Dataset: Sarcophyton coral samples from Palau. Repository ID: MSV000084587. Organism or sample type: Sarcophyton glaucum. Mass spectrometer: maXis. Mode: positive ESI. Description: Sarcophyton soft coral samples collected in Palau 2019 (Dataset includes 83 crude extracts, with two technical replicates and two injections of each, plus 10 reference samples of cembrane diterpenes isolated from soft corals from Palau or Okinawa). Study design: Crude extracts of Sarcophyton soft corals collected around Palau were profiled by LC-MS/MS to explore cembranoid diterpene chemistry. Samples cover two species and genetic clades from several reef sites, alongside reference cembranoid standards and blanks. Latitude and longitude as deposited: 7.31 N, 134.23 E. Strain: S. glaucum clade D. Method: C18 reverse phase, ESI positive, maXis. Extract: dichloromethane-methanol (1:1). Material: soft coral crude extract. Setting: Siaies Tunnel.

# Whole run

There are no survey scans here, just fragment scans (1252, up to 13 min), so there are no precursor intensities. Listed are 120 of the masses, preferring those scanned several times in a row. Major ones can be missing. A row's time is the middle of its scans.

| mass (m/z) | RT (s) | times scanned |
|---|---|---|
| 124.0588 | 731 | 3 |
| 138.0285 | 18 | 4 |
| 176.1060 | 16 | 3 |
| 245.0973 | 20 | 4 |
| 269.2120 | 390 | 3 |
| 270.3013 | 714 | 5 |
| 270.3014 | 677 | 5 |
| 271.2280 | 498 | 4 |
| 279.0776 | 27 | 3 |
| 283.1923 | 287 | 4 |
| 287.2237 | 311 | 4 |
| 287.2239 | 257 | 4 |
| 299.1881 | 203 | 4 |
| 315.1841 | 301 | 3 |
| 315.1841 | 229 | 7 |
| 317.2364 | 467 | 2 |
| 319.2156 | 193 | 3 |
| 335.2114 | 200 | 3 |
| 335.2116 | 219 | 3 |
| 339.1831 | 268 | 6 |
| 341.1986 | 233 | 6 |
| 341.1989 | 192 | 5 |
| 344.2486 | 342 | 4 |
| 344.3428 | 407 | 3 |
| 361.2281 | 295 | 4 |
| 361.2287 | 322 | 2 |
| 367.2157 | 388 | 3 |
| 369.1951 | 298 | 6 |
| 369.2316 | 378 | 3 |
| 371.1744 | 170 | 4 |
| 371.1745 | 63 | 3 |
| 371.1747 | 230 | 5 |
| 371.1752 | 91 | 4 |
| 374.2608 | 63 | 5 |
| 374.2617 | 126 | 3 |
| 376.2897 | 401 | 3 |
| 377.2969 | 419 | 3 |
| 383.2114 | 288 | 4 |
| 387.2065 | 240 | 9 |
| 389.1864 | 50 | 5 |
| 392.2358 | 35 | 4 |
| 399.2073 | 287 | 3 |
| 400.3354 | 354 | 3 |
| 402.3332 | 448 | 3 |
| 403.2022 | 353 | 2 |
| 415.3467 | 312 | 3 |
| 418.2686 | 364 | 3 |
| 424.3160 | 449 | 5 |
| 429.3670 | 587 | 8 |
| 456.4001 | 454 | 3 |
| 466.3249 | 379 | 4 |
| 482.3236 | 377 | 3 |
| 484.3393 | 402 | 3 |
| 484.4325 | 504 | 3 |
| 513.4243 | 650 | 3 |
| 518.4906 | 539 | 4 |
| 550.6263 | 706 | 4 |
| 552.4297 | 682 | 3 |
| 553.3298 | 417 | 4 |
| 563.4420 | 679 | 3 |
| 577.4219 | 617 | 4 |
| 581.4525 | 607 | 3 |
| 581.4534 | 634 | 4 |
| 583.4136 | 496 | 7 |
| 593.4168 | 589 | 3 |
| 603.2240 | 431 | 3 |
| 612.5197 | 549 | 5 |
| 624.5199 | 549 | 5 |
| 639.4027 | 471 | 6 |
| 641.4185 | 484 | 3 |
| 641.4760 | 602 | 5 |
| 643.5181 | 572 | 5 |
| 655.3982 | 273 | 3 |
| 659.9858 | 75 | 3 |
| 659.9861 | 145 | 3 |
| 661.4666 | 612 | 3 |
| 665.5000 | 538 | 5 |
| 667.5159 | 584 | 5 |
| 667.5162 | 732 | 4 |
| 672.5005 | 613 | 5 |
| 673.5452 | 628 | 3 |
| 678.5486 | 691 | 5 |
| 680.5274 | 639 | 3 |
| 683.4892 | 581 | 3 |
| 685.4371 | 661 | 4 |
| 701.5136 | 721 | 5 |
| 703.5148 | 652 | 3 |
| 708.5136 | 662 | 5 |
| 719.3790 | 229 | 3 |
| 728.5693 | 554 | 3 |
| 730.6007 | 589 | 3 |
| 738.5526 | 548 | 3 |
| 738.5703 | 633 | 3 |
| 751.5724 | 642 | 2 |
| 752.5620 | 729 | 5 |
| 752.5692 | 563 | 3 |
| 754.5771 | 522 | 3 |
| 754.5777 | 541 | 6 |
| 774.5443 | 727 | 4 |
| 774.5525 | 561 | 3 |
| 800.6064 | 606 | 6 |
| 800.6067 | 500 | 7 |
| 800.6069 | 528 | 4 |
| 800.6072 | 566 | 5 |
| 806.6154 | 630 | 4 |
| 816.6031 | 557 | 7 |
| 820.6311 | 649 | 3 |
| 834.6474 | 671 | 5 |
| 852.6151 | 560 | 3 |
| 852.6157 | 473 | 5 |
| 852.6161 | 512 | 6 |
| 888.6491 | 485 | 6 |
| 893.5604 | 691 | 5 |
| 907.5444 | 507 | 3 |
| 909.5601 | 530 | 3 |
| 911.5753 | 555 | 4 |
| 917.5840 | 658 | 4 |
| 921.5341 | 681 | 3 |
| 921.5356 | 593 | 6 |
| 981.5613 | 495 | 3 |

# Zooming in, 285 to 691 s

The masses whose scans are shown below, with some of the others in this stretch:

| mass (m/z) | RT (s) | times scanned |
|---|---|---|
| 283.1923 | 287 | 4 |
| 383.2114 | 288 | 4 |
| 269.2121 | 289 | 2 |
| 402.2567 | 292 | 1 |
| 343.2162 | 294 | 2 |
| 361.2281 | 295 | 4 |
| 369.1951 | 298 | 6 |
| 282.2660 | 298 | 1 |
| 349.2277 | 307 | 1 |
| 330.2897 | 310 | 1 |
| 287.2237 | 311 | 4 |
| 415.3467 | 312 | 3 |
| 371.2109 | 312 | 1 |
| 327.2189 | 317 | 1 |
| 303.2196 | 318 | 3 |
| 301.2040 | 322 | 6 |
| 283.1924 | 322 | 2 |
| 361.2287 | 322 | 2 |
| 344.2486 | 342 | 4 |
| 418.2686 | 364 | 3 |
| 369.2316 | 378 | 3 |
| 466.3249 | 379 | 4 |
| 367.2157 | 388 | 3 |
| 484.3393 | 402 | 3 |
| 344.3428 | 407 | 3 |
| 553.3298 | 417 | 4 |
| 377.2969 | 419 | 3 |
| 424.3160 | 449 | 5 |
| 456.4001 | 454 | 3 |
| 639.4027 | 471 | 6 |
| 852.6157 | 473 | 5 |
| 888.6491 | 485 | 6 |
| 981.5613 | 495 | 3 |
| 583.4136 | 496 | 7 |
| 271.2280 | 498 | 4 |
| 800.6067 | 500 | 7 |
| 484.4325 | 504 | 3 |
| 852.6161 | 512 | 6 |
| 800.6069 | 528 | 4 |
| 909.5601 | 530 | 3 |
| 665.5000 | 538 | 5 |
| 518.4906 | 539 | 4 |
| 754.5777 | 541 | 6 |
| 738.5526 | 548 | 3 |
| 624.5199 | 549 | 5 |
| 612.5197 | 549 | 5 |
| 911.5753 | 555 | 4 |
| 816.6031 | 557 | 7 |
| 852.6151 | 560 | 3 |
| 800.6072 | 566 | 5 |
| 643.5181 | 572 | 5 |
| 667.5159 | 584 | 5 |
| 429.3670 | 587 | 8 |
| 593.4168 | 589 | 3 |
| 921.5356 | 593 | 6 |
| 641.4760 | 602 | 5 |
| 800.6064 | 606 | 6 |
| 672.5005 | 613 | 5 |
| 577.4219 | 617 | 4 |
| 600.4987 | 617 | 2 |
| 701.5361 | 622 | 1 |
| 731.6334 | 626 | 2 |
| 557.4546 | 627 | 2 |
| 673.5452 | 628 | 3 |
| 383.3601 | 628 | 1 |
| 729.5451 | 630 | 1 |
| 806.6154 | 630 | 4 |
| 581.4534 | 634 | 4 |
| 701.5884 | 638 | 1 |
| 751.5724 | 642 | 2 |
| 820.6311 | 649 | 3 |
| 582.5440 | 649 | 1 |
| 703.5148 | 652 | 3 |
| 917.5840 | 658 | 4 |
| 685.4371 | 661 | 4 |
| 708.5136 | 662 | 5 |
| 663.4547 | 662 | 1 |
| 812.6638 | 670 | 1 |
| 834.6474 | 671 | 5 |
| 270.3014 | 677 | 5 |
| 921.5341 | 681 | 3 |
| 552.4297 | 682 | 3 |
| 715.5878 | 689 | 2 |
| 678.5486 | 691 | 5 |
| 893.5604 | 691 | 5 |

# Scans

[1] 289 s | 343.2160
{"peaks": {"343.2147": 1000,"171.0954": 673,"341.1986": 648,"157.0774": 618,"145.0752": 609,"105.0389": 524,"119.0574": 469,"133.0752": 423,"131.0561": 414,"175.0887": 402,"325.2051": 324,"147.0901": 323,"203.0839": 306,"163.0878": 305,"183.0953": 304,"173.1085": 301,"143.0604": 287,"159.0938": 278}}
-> Precursor loses H2O to 325.2051. Small ions: 143.0604 C9H7N2+. No confident formula. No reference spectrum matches.

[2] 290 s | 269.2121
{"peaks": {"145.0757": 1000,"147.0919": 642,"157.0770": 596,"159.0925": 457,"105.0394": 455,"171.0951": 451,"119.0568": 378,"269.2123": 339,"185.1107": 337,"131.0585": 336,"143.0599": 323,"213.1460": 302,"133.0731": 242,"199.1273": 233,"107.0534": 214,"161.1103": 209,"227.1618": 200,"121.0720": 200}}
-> No confident formula. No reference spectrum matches.

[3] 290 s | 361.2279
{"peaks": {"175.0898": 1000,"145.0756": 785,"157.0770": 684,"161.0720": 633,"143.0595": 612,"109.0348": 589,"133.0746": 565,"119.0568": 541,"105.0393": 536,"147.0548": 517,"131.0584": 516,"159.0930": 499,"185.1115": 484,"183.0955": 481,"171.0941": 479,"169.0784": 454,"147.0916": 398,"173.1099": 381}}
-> Small ions: 147.0916 C9H11N2+, 145.0756 C9H9N2+. No confident formula. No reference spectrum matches.

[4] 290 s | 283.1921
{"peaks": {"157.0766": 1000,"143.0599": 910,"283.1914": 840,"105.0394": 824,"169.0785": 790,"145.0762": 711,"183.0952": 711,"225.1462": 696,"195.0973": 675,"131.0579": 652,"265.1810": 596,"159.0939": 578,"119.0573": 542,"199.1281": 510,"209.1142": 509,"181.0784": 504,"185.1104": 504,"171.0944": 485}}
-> Precursor loses H2O to 265.1810. Small ions: 157.0766 C10H9N2+, 145.0762 C9H9N2+, 143.0599 C9H7N2+. No confident formula. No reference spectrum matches.

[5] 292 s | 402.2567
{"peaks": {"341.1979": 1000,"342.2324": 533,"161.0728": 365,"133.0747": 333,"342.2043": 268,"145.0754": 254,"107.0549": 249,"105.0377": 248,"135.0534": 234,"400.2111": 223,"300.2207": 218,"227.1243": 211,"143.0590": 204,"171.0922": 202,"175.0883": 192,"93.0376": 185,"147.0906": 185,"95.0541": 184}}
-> Small ions: 171.0922 C11H11N2+, 145.0754 C9H9N2+. No confident formula. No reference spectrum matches.

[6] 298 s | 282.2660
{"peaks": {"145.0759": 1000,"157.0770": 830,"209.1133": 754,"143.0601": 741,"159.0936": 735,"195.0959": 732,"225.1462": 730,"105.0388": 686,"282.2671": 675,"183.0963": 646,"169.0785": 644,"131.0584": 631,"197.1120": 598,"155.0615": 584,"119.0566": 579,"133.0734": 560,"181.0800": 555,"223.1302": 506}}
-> No confident formula. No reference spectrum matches.

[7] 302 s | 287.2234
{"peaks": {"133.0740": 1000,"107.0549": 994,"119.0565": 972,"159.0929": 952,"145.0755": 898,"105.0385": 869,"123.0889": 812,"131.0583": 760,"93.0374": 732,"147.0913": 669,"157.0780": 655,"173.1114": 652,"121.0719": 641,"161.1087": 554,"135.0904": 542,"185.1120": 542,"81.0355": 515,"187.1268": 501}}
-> Small ions: 147.0913 C9H11N2+, 145.0755 C9H9N2+. No confident formula. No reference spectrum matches.

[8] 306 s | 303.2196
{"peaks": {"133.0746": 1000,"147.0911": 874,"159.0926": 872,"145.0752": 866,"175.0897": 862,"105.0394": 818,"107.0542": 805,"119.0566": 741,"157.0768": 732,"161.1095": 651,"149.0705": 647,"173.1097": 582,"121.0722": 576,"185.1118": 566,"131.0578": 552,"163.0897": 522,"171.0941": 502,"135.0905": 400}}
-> No confident formula. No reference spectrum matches.

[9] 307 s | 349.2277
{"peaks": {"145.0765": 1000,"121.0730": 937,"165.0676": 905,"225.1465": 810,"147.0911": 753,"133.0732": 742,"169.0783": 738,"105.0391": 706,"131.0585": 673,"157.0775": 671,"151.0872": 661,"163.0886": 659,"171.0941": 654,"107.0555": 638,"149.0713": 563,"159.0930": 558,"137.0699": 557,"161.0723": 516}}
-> Small ions: 147.0911 C9H11N2+, 145.0765 C9H9N2+. No confident formula. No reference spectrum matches.

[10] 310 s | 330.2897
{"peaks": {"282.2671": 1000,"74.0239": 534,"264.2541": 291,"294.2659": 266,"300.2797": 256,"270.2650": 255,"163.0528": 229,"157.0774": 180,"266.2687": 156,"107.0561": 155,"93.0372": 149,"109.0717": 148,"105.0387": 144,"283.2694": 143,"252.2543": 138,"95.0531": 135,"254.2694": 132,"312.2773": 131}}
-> Precursor loses H2O to 312.2773, CH2O to 300.2797. Small ions: 74.0239 C2H4NO2+. No confident formula. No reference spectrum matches.

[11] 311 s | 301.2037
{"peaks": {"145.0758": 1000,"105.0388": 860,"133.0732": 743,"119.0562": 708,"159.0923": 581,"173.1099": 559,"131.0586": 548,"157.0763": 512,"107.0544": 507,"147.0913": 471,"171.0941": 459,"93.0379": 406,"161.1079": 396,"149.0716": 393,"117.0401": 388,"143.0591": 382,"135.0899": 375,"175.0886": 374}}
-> Small ions: 157.0763 C10H9N2+, 147.0913 C9H11N2+, 145.0758 C9H9N2+. No confident formula. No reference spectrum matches.

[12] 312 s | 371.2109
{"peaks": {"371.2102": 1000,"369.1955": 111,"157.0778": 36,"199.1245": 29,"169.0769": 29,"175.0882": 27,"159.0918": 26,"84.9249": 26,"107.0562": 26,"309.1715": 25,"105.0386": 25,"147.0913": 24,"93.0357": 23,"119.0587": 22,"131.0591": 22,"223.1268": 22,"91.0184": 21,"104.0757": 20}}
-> Small ions: 159.0918 C10H11N2+, 147.0913 C9H11N2+. Commonly read as 159.0918 (tryptophan immonium), though other structures fit. No confident formula. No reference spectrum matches.

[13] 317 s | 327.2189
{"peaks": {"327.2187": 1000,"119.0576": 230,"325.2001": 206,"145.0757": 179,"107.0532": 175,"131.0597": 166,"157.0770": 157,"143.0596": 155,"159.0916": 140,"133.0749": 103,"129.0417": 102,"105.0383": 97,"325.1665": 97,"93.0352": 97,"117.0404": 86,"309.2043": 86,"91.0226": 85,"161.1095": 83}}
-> Small ions: 159.0916 C10H11N2+, 145.0757 C9H9N2+. Commonly read as 159.0916 (tryptophan immonium), though other structures fit. No confident formula. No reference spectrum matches.

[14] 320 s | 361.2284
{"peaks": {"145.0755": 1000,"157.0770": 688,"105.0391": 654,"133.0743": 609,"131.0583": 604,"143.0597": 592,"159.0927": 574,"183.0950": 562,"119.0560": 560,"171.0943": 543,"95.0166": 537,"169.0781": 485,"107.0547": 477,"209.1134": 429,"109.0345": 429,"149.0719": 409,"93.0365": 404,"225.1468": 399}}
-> Small ions: 145.0755 C9H9N2+. No confident formula. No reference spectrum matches.

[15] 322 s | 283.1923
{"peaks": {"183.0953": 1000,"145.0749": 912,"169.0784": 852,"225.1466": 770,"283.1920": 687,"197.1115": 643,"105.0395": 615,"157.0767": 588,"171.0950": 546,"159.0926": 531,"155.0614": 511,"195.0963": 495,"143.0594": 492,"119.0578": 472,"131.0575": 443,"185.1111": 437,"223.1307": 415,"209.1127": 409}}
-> No confident formula. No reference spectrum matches.

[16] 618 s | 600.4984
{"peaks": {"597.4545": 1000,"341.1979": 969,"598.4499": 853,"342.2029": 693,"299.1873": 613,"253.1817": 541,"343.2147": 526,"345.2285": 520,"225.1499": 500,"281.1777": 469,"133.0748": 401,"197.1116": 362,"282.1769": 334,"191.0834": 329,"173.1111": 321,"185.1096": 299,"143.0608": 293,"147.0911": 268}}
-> Small ions: 143.0608 C9H7N2+. No confident formula. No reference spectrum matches.

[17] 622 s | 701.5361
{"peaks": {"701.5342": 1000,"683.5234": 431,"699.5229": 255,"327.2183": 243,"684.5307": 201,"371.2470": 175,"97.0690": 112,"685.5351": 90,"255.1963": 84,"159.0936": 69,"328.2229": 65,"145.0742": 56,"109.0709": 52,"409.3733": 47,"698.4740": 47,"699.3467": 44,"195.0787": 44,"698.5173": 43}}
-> Precursor loses H2O to 683.5234. Best ion formula, uncertain: C43H73O7+.

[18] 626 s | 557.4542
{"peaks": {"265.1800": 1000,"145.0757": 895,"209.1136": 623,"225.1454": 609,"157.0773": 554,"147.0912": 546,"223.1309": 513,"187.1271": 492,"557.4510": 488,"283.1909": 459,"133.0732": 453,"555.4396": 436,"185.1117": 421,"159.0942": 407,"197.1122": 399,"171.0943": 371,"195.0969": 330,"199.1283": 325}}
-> Small ions: 147.0912 C9H11N2+, 145.0757 C9H9N2+. No confident formula. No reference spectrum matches.

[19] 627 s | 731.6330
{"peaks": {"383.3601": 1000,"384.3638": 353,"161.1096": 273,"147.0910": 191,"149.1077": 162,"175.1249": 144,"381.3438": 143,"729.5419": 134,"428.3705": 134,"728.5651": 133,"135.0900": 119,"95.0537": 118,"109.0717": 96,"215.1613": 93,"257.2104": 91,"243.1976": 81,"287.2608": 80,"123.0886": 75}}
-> Small ions: 149.1077 C9H13N2+. No confident formula. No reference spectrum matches.

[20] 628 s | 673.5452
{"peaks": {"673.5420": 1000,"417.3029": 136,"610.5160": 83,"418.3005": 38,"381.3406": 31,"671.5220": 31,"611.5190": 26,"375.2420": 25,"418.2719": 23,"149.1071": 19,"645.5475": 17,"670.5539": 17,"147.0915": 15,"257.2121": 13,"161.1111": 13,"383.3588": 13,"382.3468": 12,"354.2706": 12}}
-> Precursor loses CO to 645.5475. Small ions: 149.1071 C9H13N2+, 147.0915 C9H11N2+. No confident formula. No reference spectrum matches.

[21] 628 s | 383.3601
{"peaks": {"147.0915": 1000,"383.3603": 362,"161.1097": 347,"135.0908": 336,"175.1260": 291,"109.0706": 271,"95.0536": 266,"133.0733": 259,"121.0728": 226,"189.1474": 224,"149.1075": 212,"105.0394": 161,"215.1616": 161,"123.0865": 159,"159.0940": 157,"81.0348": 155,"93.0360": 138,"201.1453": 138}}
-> Small ions: 149.1075 C9H13N2+, 147.0915 C9H11N2+. No confident formula. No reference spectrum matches.

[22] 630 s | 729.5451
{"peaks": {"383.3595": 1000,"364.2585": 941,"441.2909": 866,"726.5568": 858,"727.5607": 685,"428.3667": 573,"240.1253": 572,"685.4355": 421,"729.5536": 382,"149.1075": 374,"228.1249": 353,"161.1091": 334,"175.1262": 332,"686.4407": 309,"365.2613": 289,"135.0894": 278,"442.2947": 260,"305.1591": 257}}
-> Small ions: 149.1075 C9H13N2+. No confident formula. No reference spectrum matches.

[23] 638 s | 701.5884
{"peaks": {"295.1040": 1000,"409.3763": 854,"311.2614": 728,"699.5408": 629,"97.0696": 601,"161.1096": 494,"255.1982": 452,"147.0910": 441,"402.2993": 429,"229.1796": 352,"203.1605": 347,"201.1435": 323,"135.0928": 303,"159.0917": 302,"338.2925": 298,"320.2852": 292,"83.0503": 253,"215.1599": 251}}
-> Small ions: 159.0917 C10H11N2+. Commonly read as 159.0917 (tryptophan immonium), though other structures fit. No confident formula. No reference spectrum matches.

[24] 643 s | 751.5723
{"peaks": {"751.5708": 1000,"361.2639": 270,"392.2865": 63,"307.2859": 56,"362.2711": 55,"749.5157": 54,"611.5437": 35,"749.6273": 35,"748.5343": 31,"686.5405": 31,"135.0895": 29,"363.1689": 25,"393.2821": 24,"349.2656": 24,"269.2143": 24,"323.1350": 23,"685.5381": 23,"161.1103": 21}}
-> No confident formula. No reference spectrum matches.

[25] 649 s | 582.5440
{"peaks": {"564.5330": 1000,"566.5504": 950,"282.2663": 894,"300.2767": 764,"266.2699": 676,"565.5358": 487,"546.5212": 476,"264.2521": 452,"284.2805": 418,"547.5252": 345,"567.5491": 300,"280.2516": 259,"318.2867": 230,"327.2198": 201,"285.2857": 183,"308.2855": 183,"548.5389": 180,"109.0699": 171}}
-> Precursor loses H2O to 564.5330, 2 H2O to 546.5212. Best ion formula, uncertain: C36H72NO4+. A better scan would help confirm this. Much of the strong signal is not assigned to this ion.

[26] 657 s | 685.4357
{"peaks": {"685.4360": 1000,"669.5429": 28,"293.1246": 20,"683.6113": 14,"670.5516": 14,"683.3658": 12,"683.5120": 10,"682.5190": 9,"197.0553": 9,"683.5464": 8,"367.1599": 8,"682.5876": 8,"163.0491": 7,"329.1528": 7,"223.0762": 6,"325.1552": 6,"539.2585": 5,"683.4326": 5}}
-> Best ion formula, uncertain: C42H63NaO4P+. Another ion of the same compound would help confirm this.

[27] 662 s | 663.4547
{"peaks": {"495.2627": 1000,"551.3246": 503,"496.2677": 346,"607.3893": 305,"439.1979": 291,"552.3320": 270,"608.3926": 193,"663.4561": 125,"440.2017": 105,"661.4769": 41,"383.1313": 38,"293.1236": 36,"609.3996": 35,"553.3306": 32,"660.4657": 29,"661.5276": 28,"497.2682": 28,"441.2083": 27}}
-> Precursor loses C4H8 to 607.3893. The ion is C42H64O4P+. A better scan would help confirm this.

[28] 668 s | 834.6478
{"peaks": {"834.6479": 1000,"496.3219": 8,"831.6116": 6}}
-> Best ion formula, uncertain: C47H89NNaO9+. Another ion of the same compound would help confirm this.

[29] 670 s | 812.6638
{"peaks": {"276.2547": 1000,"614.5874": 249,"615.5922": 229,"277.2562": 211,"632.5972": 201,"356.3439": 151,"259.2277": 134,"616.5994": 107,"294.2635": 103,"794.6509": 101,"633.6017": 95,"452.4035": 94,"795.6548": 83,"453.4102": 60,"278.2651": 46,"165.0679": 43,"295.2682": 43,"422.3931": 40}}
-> Precursor loses H2O to 794.6509, C6H12O6 to 632.5972. Best ion formula, uncertain: C47H90NO9+.

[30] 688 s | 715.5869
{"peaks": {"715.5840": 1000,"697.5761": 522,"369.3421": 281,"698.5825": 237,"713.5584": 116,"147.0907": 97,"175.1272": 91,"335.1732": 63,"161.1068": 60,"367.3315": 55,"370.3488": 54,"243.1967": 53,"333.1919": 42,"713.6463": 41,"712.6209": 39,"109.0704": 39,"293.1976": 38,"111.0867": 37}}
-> Precursor loses H2O to 697.5761. Best ion formula, uncertain: C45H79O6+. A better scan would help confirm this.

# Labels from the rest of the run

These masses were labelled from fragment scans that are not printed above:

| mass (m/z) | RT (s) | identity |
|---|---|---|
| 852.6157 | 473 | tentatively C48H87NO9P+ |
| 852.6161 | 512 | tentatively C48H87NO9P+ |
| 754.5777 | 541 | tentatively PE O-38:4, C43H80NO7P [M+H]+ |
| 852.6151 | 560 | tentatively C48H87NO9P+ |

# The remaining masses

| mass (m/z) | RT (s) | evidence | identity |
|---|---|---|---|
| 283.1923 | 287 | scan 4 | unassigned |
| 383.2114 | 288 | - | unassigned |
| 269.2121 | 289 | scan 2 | unassigned |
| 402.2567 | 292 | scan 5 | unassigned |
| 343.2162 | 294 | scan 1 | unassigned |
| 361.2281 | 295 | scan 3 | unassigned |
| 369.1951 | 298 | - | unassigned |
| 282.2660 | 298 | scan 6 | unassigned |
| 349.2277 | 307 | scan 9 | unassigned |
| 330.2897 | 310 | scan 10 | unassigned |
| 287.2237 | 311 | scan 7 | unassigned |
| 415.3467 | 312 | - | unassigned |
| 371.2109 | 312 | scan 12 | unassigned |
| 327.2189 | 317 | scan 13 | unassigned |
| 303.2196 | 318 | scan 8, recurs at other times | unassigned (perhaps background, or a peak's tail) |
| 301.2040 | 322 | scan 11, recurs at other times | unassigned (perhaps background, or a peak's tail) |
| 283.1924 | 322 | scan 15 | unassigned |
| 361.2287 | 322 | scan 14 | unassigned |
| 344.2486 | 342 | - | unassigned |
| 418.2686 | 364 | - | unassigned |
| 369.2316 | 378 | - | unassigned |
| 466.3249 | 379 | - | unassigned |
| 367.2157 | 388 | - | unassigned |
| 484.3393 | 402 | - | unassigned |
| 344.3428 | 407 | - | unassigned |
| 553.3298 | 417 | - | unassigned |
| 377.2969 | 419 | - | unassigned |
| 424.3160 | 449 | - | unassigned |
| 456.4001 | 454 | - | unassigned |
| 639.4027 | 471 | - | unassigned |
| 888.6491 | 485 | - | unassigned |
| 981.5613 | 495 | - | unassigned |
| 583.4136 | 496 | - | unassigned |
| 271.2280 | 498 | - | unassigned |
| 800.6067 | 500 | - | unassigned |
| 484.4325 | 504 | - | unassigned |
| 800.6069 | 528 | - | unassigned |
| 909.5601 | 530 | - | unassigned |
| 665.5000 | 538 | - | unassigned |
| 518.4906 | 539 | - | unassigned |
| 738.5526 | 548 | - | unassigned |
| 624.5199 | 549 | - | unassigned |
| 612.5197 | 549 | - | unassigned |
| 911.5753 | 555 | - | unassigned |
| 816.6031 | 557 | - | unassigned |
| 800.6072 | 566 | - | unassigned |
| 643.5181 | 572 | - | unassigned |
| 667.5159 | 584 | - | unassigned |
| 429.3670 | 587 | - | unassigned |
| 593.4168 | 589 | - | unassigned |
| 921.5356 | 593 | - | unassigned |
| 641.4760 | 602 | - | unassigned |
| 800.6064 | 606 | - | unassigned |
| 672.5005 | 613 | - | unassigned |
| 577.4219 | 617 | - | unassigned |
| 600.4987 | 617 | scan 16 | unassigned |
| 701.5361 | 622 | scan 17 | tentatively C43H73O7+ |
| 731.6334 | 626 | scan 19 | unassigned |
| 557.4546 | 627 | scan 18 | unassigned |
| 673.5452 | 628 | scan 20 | unassigned |
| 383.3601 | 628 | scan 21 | unassigned |
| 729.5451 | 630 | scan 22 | unassigned |
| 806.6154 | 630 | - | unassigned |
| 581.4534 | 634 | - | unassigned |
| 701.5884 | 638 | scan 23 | unassigned |
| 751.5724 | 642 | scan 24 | unassigned |
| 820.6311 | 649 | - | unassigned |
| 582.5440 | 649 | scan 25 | tentatively C36H72NO4+ (the spectrum may be mixed) |
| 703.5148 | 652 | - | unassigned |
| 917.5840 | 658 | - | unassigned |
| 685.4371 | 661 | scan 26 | tentatively C42H63NaO4P+ |
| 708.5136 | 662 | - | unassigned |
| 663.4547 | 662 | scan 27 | probably C42H64O4P+ |
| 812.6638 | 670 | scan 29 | tentatively C47H90NO9+ |
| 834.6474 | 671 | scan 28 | tentatively C47H89NNaO9+ |
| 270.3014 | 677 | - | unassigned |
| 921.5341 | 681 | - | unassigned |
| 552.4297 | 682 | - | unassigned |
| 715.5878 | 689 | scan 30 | tentatively C45H79O6+ |
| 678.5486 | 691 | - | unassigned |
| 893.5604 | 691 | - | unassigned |